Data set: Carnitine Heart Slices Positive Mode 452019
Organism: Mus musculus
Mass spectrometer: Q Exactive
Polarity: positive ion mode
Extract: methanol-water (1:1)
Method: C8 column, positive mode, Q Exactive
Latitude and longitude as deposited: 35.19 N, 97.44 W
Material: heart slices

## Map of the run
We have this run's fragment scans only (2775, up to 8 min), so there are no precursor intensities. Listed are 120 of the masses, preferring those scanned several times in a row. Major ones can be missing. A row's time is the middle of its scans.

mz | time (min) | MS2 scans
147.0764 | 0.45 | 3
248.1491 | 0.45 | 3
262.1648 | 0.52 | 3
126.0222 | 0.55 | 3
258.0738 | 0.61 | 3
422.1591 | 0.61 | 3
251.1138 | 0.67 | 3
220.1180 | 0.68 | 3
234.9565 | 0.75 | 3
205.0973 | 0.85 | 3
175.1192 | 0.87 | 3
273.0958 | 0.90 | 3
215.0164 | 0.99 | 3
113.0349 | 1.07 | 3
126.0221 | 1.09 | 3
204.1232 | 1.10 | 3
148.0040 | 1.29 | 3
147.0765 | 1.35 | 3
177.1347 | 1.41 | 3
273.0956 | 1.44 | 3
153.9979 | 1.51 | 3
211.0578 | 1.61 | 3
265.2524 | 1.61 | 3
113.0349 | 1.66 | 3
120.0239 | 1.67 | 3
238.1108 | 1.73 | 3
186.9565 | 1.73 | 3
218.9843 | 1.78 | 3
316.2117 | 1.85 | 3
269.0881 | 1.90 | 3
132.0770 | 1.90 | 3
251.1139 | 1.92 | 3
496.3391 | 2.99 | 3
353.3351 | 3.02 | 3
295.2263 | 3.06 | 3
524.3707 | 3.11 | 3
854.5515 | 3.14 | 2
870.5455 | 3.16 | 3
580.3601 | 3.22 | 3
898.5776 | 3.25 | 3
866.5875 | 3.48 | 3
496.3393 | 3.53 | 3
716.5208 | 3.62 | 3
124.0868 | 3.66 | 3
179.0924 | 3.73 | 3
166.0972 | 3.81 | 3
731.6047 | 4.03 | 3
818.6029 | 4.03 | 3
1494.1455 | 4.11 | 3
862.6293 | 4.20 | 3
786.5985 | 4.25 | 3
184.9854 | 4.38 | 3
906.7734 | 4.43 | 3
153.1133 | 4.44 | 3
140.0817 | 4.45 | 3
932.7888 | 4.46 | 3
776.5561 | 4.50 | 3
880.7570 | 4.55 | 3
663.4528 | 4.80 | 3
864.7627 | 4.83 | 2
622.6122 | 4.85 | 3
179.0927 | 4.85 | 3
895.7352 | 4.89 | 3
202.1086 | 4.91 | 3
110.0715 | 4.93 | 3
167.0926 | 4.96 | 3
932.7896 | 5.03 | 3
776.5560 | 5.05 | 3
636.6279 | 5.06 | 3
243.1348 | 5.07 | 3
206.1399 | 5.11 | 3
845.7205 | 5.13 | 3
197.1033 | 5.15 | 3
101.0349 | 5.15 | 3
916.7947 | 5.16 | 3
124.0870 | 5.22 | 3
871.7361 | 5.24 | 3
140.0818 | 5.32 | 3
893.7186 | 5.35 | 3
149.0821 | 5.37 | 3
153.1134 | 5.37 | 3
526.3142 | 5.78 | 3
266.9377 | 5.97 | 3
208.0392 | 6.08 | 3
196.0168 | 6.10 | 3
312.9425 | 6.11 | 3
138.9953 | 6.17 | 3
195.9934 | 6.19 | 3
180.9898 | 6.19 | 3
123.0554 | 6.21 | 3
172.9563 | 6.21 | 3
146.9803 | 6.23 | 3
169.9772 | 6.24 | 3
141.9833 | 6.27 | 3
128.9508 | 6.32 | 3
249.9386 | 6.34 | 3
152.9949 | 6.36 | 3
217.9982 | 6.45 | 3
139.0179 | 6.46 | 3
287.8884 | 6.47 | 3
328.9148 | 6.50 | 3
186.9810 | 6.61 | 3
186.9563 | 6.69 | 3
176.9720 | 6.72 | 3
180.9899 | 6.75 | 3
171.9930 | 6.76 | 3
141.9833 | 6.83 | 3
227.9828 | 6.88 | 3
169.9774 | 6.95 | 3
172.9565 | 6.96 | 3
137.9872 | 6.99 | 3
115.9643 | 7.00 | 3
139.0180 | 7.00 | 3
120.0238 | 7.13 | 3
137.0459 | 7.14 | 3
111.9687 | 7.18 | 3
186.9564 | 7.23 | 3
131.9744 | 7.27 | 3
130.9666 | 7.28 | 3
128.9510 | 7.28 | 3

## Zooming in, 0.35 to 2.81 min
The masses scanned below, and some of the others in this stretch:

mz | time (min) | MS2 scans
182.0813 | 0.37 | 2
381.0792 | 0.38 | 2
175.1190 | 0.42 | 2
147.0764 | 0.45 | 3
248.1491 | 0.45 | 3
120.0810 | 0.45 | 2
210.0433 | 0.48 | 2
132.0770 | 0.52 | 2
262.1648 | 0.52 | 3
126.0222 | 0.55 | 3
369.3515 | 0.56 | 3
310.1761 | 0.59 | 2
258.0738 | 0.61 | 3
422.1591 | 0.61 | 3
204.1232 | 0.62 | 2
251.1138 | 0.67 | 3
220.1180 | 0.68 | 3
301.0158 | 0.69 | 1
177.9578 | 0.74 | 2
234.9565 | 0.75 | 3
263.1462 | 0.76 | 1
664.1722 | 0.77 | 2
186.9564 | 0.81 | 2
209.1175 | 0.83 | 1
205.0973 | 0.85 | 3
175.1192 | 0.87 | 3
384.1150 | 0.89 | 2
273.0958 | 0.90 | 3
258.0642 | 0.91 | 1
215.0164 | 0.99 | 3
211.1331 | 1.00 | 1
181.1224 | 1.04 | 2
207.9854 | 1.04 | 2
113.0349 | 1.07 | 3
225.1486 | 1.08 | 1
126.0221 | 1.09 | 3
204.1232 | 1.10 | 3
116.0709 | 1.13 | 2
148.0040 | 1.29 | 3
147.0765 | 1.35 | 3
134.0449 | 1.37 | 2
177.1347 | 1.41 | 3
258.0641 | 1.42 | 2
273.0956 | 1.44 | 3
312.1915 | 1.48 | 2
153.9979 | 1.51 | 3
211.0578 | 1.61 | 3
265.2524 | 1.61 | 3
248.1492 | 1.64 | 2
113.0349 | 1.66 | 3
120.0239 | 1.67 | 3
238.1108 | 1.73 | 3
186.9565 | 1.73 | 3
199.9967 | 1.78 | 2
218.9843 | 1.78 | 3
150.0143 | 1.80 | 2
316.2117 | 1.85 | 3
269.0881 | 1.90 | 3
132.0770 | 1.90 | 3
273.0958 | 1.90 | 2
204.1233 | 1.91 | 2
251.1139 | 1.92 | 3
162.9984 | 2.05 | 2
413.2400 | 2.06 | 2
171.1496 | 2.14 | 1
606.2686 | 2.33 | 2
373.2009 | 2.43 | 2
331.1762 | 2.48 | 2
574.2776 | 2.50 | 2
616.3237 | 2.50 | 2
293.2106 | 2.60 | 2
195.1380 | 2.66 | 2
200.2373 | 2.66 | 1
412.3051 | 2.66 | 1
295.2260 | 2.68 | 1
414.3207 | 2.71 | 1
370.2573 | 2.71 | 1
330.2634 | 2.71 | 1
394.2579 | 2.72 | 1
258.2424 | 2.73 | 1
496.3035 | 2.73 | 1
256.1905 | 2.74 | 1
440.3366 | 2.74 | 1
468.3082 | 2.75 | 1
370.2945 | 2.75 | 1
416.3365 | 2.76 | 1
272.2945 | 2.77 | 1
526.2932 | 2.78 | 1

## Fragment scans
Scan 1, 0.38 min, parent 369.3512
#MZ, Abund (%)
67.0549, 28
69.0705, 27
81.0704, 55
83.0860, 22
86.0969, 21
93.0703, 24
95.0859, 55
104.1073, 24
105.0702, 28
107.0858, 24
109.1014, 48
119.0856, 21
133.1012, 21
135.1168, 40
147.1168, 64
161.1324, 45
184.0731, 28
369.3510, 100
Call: Low-mass fragments fit 161.1324 C12H17+, 147.1168 C11H15+, 135.1168 C10H15+, 133.1012 C10H13+, 119.0856 C9H11+, 109.1014 C8H13+, 107.0858 C8H11+, 105.0702 C8H9+, 104.1073 C5H14NO+, 95.0859 C7H11+, 93.0703 C7H9+, 86.0969 C5H12N+, 83.0860 C6H11+, 81.0704 C6H9+, 69.0705 C5H9+, 67.0549 C5H7+. Commonly read as 104.1073 (choline), though other structures fit.

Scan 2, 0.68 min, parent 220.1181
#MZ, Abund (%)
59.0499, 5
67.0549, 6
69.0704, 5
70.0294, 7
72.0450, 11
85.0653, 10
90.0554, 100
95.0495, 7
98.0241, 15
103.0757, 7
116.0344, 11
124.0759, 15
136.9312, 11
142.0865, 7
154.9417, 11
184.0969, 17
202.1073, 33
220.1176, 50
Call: C9H17NO5, seen as [M+H]+. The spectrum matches pantothenic acid, CC(C)(CO)C(O)C(=O)NCCC(=O)O (MSI level 2). Class: Organic oxygen compounds > Organooxygen compounds.
Peak assignments: 220.1176 C9H18NO5+ (precursor); 202.1073 C9H16NO4+; 184.0969 C9H14NO3+; 142.0865 C7H12NO2+; 124.0759 C7H10NO+; 116.0344 C4H6NO3+ (piece *C(=O)NCCC(=O)O); 103.0757 C5H11O2+ (piece *C(O)C(C)(C)CO); 98.0241 C4H4NO2+; 95.0495 C6H7O+; 90.0554 C3H8NO2+; 85.0653 C5H9O+; 72.0450 C3H6NO+; 70.0294 C3H4NO+; 69.0704 C5H9+; 67.0549 C5H7+; 59.0499 C3H7O+

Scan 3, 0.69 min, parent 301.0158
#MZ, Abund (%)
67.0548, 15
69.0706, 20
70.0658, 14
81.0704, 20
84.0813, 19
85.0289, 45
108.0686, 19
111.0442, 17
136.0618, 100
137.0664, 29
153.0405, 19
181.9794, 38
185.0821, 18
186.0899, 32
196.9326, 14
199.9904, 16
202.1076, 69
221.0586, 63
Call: Low-mass fragments fit 85.0289 C4H5O2+, 84.0813 C5H10N+, 81.0704 C6H9+, 70.0658 C4H8N+, 69.0706 C5H9+, 67.0548 C5H7+. Commonly read as 84.0813 (lysine or pipecolate immonium), though other structures fit.

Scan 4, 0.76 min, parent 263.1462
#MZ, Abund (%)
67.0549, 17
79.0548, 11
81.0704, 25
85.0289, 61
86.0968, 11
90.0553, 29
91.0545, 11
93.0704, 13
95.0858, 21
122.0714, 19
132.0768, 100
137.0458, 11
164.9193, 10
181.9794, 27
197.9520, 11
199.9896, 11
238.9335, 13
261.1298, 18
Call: Best ion formula, uncertain: C8H19N6O4+. This spectrum alone may not be enough to confirm it.
Peak assignments: 137.0458 C5H5N4O+; 132.0768 C4H10N3O2+; 122.0714 C6H8N3+; 90.0553 C3H8NO2+; 86.0968 C5H12N+; 85.0289 C4H5O2+

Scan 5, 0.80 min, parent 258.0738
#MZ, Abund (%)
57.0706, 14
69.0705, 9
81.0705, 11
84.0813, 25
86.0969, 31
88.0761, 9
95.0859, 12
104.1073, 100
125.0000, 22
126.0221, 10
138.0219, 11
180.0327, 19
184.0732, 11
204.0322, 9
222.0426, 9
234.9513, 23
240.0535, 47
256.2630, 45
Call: Comes out with scan 2, and together they fit one molecule, C9H17NO5, as [M+H]+ there and [M+K]+ here. [M+K]+ of C9H17NO5; a weak lead is pantothenic acid, CC(C)(CO)C(O)C(=O)NCCC(=O)O or something close to it. Another ion of the same compound would help confirm this.
Peak assignments: 125.0000 C4H6KO2+; 104.1073 C5H14NO+; 95.0859 C7H11+; 88.0761 C4H10NO+; 86.0969 C5H12N+; 84.0813 C5H10N+; 81.0705 C6H9+; 69.0705 C5H9+; 57.0706 C4H9+

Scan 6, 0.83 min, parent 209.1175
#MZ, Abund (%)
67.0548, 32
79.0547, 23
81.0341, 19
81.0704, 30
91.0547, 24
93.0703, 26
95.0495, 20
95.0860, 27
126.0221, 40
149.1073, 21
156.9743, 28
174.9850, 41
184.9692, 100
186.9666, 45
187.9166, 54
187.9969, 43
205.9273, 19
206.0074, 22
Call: Best ion formula, uncertain: C12H17O3+. Some main peaks are unassigned, so the spectrum may be mixed.

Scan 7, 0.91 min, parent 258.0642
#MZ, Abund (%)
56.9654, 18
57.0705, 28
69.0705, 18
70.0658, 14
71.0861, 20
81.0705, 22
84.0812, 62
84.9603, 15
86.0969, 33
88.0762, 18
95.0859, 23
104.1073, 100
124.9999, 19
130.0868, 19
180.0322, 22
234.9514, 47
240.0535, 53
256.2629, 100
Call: Low-mass fragments fit 130.0868 C6H12NO2+, 104.1073 C5H14NO+, 95.0859 C7H11+, 88.0762 C4H10NO+, 86.0969 C5H12N+, 84.0812 C5H10N+, 81.0705 C6H9+, 71.0861 C5H11+, 70.0658 C4H8N+, 69.0705 C5H9+, 57.0705 C4H9+. Commonly read as 104.1073 (choline), 84.0812 (lysine or pipecolate immonium), though other structures fit.

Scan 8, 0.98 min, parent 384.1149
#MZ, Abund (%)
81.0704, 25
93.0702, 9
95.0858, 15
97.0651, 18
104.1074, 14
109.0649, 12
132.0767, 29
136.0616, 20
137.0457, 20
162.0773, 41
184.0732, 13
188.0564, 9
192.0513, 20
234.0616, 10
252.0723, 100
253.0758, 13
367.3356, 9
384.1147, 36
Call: [M+H]+ of C14H17N5O8, probably S-N6-succinyladenosine, O=C(O)CC(Nc1ncnc2c1ncn2C1OC(CO)C(O)C1O)C(=O)O.
Candidates for C14H17N5O8 [M+H]+, with the chance of each: S-N6-succinyladenosine, O=C(O)CC(Nc1ncnc2c1ncn2C1OC(CO)C(O)C1O)C(=O)O: 82%; something else: 18%
Peak assignments: 384.1147 C14H18N5O8+ (precursor); 234.0616 C8H12NO7+; 132.0767 C4H10N3O2+; 109.0649 C7H9O+; 97.0651 C6H9O+; 95.0858 C7H11+; 93.0702 C7H9+; 81.0704 C6H9+

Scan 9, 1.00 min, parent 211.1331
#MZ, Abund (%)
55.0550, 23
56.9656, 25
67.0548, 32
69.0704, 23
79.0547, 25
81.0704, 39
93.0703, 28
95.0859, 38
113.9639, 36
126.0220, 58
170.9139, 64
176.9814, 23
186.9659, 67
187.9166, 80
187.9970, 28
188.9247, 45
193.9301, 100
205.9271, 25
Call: Best ion formula, uncertain: C12H19O3+. This scan alone may not settle the call. Some main peaks are unassigned, so the spectrum may be mixed.

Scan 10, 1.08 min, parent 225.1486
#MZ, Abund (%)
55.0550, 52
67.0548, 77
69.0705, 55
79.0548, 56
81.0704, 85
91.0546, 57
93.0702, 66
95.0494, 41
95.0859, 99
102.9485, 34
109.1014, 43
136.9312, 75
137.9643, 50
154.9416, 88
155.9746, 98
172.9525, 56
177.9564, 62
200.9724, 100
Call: Best ion formula, uncertain: C13H21O3+. This scan alone may not settle the call.
Peak assignments: 109.1014 C8H13+; 95.0859 C7H11+; 95.0494 C6H7O+; 93.0702 C7H9+; 91.0546 C7H7+; 81.0704 C6H9+; 79.0548 C6H7+; 69.0705 C5H9+; 67.0548 C5H7+; 55.0550 C4H7+

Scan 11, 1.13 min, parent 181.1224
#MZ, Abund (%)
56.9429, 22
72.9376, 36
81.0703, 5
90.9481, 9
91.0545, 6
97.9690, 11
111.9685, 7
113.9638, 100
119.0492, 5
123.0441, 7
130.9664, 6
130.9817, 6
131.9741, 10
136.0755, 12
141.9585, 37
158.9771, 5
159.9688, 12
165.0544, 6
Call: Best ion formula, uncertain: C11H17O2+. Another ion of the same compound would help confirm this. Some main peaks are unassigned, so the spectrum may be mixed.

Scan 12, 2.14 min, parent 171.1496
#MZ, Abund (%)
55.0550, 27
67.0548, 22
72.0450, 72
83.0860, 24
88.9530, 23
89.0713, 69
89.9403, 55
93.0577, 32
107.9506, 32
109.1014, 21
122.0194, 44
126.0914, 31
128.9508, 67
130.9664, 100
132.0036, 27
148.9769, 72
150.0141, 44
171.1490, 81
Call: Precursor loses C2H7N to 126.0914. Low-mass fragments fit 109.1014 C8H13+, 89.0713 C3H9N2O+, 83.0860 C6H11+, 72.0450 C3H6NO+, 67.0548 C5H7+, 55.0550 C4H7+.

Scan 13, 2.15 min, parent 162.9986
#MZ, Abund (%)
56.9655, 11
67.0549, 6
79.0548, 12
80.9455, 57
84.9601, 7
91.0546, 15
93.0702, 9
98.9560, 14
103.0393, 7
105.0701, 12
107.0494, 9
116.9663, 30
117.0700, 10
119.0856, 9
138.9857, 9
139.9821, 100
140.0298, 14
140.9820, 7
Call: Likely inorganic or metal-containing ion. This scan alone may not settle the call.

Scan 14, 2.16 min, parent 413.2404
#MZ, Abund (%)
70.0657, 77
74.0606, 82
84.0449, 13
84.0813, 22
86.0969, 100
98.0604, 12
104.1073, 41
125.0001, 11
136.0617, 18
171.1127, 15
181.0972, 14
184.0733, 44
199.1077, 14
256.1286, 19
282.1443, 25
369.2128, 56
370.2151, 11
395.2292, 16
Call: Low-mass fragments fit 104.1073 C5H14NO+, 98.0604 C5H8NO+, 86.0969 C5H12N+, 84.0813 C5H10N+, 84.0449 C4H6NO+, 74.0606 C3H8NO+, 70.0657 C4H8N+. Commonly read as 104.1073 (choline), 84.0813 (lysine or pipecolate immonium), 70.0657 (proline immonium), though other structures fit.

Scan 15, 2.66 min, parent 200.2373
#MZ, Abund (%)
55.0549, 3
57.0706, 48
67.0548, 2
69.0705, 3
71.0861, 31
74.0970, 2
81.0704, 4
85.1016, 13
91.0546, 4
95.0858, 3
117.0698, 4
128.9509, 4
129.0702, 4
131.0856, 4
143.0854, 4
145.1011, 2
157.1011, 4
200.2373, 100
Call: Ion formula C13H30N+; adduct and structure open.
Peak assignments: 200.2373 C13H30N+ (precursor); 85.1016 C6H13+; 74.0970 C4H12N+; 71.0861 C5H11+; 69.0705 C5H9+; 57.0706 C4H9+; 55.0549 C4H7+

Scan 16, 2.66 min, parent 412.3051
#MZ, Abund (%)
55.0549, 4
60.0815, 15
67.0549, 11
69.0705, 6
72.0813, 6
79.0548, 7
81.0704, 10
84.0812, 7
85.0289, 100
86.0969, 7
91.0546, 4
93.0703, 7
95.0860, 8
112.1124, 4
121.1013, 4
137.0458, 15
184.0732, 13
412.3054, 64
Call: acylcarnitine; CAR 16:2;O; C23H41NO5; [M+H]+. Only the carbons, unsaturation and extra oxygens of the chain are known.
Peak assignments: 412.3054 C23H42NO5+ (precursor); 121.1013 C9H13+; 112.1124 C7H14N+; 95.0860 C7H11+; 93.0703 C7H9+; 91.0546 C7H7+; 86.0969 C5H12N+; 85.0289 C4H5O2+; 84.0812 C5H10N+; 81.0704 C6H9+; 79.0548 C6H7+; 72.0813 C4H10N+; 69.0705 C5H9+; 67.0549 C5H7+; 60.0815 C3H10N+; 55.0549 C4H7+

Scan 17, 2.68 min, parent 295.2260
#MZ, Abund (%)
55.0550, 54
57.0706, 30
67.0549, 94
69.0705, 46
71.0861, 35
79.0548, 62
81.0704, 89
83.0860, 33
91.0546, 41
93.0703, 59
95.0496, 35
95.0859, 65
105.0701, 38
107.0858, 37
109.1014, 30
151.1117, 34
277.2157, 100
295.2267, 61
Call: Ion formula C18H31O3+; adduct and structure open.
Peak assignments: 295.2267 C18H31O3+ (precursor); 277.2157 C18H29O2+; 151.1117 C10H15O+; 109.1014 C8H13+; 107.0858 C8H11+; 105.0701 C8H9+; 95.0859 C7H11+; 95.0496 C6H7O+; 93.0703 C7H9+; 91.0546 C7H7+; 83.0860 C6H11+; 81.0704 C6H9+; 79.0548 C6H7+; 71.0861 C5H11+; 69.0705 C5H9+; 67.0549 C5H7+; 57.0706 C4H9+; 55.0550 C4H7+

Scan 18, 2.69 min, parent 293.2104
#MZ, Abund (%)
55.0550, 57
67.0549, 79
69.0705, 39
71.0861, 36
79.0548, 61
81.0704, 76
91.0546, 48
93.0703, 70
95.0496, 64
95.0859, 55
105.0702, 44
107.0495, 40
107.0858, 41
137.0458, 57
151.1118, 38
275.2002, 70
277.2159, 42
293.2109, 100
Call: Ion formula C18H29O3+; adduct and structure open. Class: Fatty Acyls.
Peak assignments: 293.2109 C18H29O3+ (precursor); 275.2002 C18H27O2+; 151.1118 C10H15O+; 107.0858 C8H11+; 107.0495 C7H7O+; 105.0702 C8H9+; 95.0859 C7H11+; 95.0496 C6H7O+; 93.0703 C7H9+; 91.0546 C7H7+; 81.0704 C6H9+; 79.0548 C6H7+; 71.0861 C5H11+; 69.0705 C5H9+; 67.0549 C5H7+; 55.0550 C4H7+

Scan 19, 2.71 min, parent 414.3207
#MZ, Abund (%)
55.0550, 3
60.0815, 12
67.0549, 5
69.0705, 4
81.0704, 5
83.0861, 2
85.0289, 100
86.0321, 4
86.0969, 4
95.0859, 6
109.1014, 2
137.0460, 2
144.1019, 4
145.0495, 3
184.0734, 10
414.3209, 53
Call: CAR 16:1;O, C23H43NO5, [M+H]+; acylcarnitine by its class-specific fragments. The places of the oxygens and of any double bond are not determined.
Peak assignments: 414.3209 C23H44NO5+ (precursor); 95.0859 C7H11+; 85.0289 C4H5O2+; 81.0704 C6H9+; 67.0549 C5H7+; 60.0815 C3H10N+

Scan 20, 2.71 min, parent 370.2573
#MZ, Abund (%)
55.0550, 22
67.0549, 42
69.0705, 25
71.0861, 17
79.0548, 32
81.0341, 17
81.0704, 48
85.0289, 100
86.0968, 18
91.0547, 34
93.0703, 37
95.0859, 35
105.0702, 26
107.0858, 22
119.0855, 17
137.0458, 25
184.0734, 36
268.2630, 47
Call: acylcarnitine; CAR 13:2;O; C20H35NO5; [M+H]+. Only the carbons, unsaturation and extra oxygens of the chain are known.
Peak assignments: 268.2630 C17H34NO+; 137.0458 C4H9O5+; 119.0855 C9H11+; 107.0858 C8H11+; 105.0702 C8H9+; 95.0859 C7H11+; 93.0703 C7H9+; 91.0547 C7H7+; 86.0968 C5H12N+; 85.0289 C4H5O2+; 81.0704 C6H9+; 81.0341 C5H5O+; 79.0548 C6H7+; 71.0861 C5H11+; 69.0705 C5H9+; 67.0549 C5H7+; 55.0550 C4H7+

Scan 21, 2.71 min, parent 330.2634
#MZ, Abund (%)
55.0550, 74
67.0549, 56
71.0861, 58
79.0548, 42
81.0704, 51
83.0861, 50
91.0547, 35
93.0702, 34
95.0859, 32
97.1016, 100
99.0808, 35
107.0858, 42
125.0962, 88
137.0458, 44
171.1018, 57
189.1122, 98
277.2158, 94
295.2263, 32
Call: Likely formula C18H32O4 ([M+NH4]+, ion C18H36NO4+). Class: Fatty Acyls.
Peak assignments: 295.2263 C18H31O3+; 277.2158 C18H29O2+; 189.1122 C9H17O4+; 171.1018 C9H15O3+; 125.0962 C8H13O+; 107.0858 C8H11+; 99.0808 C6H11O+; 97.1016 C7H13+; 95.0859 C7H11+; 93.0702 C7H9+; 91.0547 C7H7+; 83.0861 C6H11+; 81.0704 C6H9+; 79.0548 C6H7+; 71.0861 C5H11+; 67.0549 C5H7+; 55.0550 C4H7+

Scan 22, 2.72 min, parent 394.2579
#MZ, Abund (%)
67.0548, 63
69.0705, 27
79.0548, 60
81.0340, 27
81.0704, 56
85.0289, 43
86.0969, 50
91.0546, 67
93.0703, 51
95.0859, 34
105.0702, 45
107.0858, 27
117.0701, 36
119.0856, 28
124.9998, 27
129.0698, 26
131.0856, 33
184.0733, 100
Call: acylcarnitine; CAR 15:4;O; C22H35NO5; [M+H]+. Only the carbons, unsaturation and extra oxygens of the chain are known.
Peak assignments: 131.0856 C10H11+; 129.0698 C10H9+; 119.0856 C9H11+; 117.0701 C9H9+; 107.0858 C8H11+; 105.0702 C8H9+; 95.0859 C7H11+; 93.0703 C7H9+; 91.0546 C7H7+; 86.0969 C5H12N+; 85.0289 C4H5O2+; 81.0704 C6H9+; 81.0340 C5H5O+; 79.0548 C6H7+; 69.0705 C5H9+; 67.0548 C5H7+

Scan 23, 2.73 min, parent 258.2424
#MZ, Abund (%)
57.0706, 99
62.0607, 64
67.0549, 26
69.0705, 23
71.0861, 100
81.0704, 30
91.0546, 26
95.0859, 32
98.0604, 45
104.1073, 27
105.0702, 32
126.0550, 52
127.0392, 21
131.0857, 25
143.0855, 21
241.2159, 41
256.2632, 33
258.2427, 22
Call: Lipid: NAE 13:0 (C15H31NO2, [M+H]+).
Peak assignments: 258.2427 C15H32NO2+ (precursor); 241.2159 C15H29O2+; 105.0702 C8H9+; 98.0604 C5H8NO+; 95.0859 C7H11+; 91.0546 C7H7+; 81.0704 C6H9+; 71.0861 C5H11+; 69.0705 C5H9+; 67.0549 C5H7+; 62.0607 C2H8NO+; 57.0706 C4H9+

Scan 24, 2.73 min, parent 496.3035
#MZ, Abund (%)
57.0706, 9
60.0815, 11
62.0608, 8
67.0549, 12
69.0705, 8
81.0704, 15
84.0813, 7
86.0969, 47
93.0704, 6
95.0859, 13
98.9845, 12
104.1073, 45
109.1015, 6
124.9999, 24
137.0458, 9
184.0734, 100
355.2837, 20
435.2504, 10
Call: Ion formula C23H47NO8P+; adduct and structure open. Class: Glycerophospholipids.
Peak assignments: 435.2504 C21H40O7P+; 355.2837 C21H39O4+; 124.9999 C2H6O4P+; 109.1015 C8H13+; 104.1073 C5H14NO+; 98.9845 H4O4P+; 95.0859 C7H11+; 93.0704 C7H9+; 86.0969 C5H12N+; 84.0813 C5H10N+; 81.0704 C6H9+; 69.0705 C5H9+; 67.0549 C5H7+; 62.0608 C2H8NO+; 60.0815 C3H10N+; 57.0706 C4H9+

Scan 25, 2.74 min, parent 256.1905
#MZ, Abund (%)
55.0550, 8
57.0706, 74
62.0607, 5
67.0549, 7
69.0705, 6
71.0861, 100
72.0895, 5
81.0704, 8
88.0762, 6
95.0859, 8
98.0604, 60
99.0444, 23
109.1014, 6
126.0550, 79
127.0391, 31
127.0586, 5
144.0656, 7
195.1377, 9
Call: Ion formula C14H26NO3+; adduct and structure open.
Peak assignments: 195.1377 C12H19O2+; 144.0656 C6H10NO3+; 127.0391 C6H7O3+; 126.0550 C6H8NO2+; 109.1014 C8H13+; 99.0444 C5H7O2+; 98.0604 C5H8NO+; 95.0859 C7H11+; 88.0762 C4H10NO+; 81.0704 C6H9+; 71.0861 C5H11+; 69.0705 C5H9+; 67.0549 C5H7+; 62.0607 C2H8NO+; 57.0706 C4H9+; 55.0550 C4H7+

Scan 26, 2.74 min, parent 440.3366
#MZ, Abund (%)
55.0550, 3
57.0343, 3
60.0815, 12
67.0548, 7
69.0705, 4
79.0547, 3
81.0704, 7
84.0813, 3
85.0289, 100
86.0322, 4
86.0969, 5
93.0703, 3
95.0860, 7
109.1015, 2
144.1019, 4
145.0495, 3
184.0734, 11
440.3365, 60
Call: Level 3: CAR 18:2;O | C25H45NO5 | [M+H]+.
Peak assignments: 440.3365 C25H46NO5+ (precursor); 144.1019 C7H14NO2+; 95.0860 C7H11+; 86.0969 C5H12N+; 85.0289 C4H5O2+; 81.0704 C6H9+; 69.0705 C5H9+; 67.0548 C5H7+; 60.0815 C3H10N+

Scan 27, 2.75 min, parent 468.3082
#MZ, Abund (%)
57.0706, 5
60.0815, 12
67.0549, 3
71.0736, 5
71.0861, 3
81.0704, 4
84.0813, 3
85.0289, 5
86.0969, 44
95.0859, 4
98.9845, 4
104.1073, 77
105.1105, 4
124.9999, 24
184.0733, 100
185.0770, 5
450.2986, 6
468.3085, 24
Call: Lipid: LPC 14:0 (C22H46NO7P, [M+H]+).
Peak assignments: 468.3085 C22H47NO7P+ (precursor); 450.2986 C22H45NO6P+; 124.9999 C2H6O4P+; 104.1073 C5H14NO+; 86.0969 C5H12N+; 85.0289 C4H5O2+; 60.0815 C3H10N+; 57.0706 C4H9+

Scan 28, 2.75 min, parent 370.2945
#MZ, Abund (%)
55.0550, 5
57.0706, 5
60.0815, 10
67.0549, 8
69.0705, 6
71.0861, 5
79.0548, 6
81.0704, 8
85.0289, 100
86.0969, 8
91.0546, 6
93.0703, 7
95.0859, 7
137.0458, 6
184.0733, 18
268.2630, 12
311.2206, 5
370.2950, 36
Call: acylcarnitine; CAR 14:1; C21H39NO4; [M+H]+.
Peak assignments: 370.2950 C21H40NO4+ (precursor); 268.2630 C17H34NO+; 95.0859 C7H11+; 93.0703 C7H9+; 91.0546 C7H7+; 86.0969 C5H12N+; 85.0289 C4H5O2+; 81.0704 C6H9+; 79.0548 C6H7+; 71.0861 C5H11+; 69.0705 C5H9+; 67.0549 C5H7+; 60.0815 C3H10N+; 57.0706 C4H9+; 55.0550 C4H7+

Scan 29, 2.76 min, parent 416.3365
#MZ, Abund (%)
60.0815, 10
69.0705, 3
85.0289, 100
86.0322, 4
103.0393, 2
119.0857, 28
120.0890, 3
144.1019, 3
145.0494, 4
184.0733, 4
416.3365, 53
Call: [M+H]+ of CAR 16:0;O, C23H45NO5 (rule-based lipid annotation).
Peak assignments: 416.3365 C23H46NO5+ (precursor); 119.0857 C9H11+; 85.0289 C4H5O2+; 60.0815 C3H10N+

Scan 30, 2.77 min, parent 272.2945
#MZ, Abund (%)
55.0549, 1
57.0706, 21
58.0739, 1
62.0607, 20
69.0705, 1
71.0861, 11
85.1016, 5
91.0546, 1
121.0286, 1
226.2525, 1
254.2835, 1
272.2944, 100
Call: Likely formula C17H37NO ([M+H]+, ion C17H38NO+).
Candidates for C17H37NO [M+H]+, with the chance of each: CCCCCCCCCCCCCC(C)NCCO (in silico): 12%; 2-pentadecoxyethanamine, CCCCCCCCCCCCCCCOCCN: 10%; something else: 78%
Peak assignments: 272.2944 C17H38NO+ (precursor); 226.2525 C15H32N+; 85.1016 C6H13+; 71.0861 C5H11+; 62.0607 C2H8NO+; 57.0706 C4H9+; 55.0549 C4H7+

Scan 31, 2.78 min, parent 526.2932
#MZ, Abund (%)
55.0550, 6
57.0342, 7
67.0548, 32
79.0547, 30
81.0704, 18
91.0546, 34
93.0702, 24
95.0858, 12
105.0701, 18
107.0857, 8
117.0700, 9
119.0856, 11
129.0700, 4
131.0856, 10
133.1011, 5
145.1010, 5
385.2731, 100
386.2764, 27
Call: lysophosphatidylethanolamine; LPE 22:6; C27H44NO7P; [M+H]+.
Peak assignments: 145.1010 C11H13+; 133.1011 C10H13+; 131.0856 C10H11+; 129.0700 C10H9+; 119.0856 C9H11+; 117.0700 C9H9+; 107.0857 C8H11+; 105.0701 C8H9+; 95.0858 C7H11+; 93.0702 C7H9+; 91.0546 C7H7+; 81.0704 C6H9+; 79.0547 C6H7+; 67.0548 C5H7+; 57.0342 C3H5O+; 55.0550 C4H7+

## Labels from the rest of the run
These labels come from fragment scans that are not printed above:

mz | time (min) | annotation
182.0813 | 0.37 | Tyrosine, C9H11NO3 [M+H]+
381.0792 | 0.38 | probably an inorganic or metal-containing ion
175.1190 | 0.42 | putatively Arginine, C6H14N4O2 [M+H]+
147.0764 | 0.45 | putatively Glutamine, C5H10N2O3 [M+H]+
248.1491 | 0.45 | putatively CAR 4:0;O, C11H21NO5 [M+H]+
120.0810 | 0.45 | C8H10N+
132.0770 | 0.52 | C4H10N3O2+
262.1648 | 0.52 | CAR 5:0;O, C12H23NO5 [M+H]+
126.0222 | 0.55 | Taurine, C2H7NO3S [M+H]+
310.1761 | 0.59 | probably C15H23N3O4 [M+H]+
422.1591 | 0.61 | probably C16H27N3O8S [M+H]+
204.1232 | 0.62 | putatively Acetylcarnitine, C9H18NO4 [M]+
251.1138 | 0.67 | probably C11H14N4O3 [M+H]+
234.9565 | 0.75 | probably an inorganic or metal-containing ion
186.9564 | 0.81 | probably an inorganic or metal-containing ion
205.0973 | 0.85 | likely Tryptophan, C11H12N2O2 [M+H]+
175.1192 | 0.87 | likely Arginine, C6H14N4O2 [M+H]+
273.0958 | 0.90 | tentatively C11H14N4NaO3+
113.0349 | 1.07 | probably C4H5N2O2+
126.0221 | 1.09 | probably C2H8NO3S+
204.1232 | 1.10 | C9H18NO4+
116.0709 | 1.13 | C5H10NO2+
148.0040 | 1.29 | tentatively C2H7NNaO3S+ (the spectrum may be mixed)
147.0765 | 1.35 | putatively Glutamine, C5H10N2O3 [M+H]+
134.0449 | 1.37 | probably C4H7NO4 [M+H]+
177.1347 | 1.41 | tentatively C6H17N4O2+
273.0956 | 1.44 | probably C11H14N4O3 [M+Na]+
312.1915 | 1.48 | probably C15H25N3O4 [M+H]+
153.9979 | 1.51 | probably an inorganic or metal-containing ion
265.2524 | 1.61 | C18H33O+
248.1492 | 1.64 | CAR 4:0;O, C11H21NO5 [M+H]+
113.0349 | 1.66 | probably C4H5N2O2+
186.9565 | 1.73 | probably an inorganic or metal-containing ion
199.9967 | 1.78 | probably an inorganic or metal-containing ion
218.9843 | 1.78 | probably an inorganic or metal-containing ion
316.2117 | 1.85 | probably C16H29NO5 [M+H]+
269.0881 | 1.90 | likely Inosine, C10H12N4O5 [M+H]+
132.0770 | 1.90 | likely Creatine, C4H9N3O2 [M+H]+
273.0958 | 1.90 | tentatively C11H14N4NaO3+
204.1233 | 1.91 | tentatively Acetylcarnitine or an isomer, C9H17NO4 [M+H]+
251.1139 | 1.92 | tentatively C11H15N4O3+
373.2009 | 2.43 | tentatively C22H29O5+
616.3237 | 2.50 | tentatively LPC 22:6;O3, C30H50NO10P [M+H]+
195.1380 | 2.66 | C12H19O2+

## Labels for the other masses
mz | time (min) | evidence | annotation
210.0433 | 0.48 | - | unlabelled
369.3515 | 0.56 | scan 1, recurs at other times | unlabelled (perhaps background, or a peak's tail)
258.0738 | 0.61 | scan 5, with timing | probably [M+K]+ of the molecule that gives 220.1180 (putatively pantothenic acid)
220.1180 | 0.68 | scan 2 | putatively pantothenic acid, C9H17NO5 [M+H]+
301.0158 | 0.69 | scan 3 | unlabelled
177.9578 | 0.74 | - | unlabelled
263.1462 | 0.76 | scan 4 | tentatively C8H19N6O4+
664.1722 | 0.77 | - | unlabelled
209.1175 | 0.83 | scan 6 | tentatively C12H17O3+ (the spectrum may be mixed)
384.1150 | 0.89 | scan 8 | likely S-N6-succinyladenosine, C14H17N5O8 [M+H]+
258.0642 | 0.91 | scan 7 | unlabelled
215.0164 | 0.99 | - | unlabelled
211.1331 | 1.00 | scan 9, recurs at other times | tentatively C12H19O3+ (the spectrum may be mixed) (perhaps background, or a peak's tail)
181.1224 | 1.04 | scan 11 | tentatively C11H17O2+ (the spectrum may be mixed)
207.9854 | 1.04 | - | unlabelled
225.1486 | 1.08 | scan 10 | tentatively C13H21O3+
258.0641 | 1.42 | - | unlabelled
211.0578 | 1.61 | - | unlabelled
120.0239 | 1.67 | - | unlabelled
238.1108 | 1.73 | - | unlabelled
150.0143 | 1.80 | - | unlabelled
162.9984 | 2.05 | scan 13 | probably an inorganic or metal-containing ion
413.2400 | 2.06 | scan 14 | unlabelled
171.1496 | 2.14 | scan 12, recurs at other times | unlabelled (perhaps background, or a peak's tail)
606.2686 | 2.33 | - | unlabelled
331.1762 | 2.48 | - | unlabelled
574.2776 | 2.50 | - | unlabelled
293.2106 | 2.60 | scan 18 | C18H29O3+
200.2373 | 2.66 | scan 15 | C13H30N+
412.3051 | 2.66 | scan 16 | CAR 16:2;O, C23H41NO5 [M+H]+
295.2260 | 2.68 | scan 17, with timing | probably [M+H-H2O]+ of the molecule that gives 330.2634 (C18H32O4)
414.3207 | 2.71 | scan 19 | CAR 16:1;O, C23H43NO5 [M+H]+
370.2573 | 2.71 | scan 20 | CAR 13:2;O, C20H35NO5 [M+H]+
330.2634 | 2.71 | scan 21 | probably C18H32O4 [M+NH4]+
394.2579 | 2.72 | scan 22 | CAR 15:4;O, C22H35NO5 [M+H]+
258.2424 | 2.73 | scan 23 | NAE 13:0, C15H31NO2 [M+H]+
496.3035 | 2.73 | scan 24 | C23H47NO8P+
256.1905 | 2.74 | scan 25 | C14H26NO3+
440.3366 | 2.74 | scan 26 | CAR 18:2;O, C25H45NO5 [M+H]+
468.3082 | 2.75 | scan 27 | LPC 14:0, C22H46NO7P [M+H]+
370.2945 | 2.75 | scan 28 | CAR 14:1, C21H39NO4 [M+H]+
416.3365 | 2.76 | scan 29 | CAR 16:0;O, C23H45NO5 [M+H]+
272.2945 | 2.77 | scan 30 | probably C17H37NO [M+H]+
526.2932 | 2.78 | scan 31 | LPE 22:6, C27H44NO7P [M+H]+

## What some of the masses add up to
- At 0.68 min, 2 masses probably come from one molecule, putatively pantothenic acid (C9H17NO5): 220.1180 [M+H]+ and 258.0738 [M+K]+.
- At 2.71 min, 2 masses probably come from one molecule, C18H32O4: 330.2634 [M+NH4]+ and 295.2260 [M+H-H2O]+.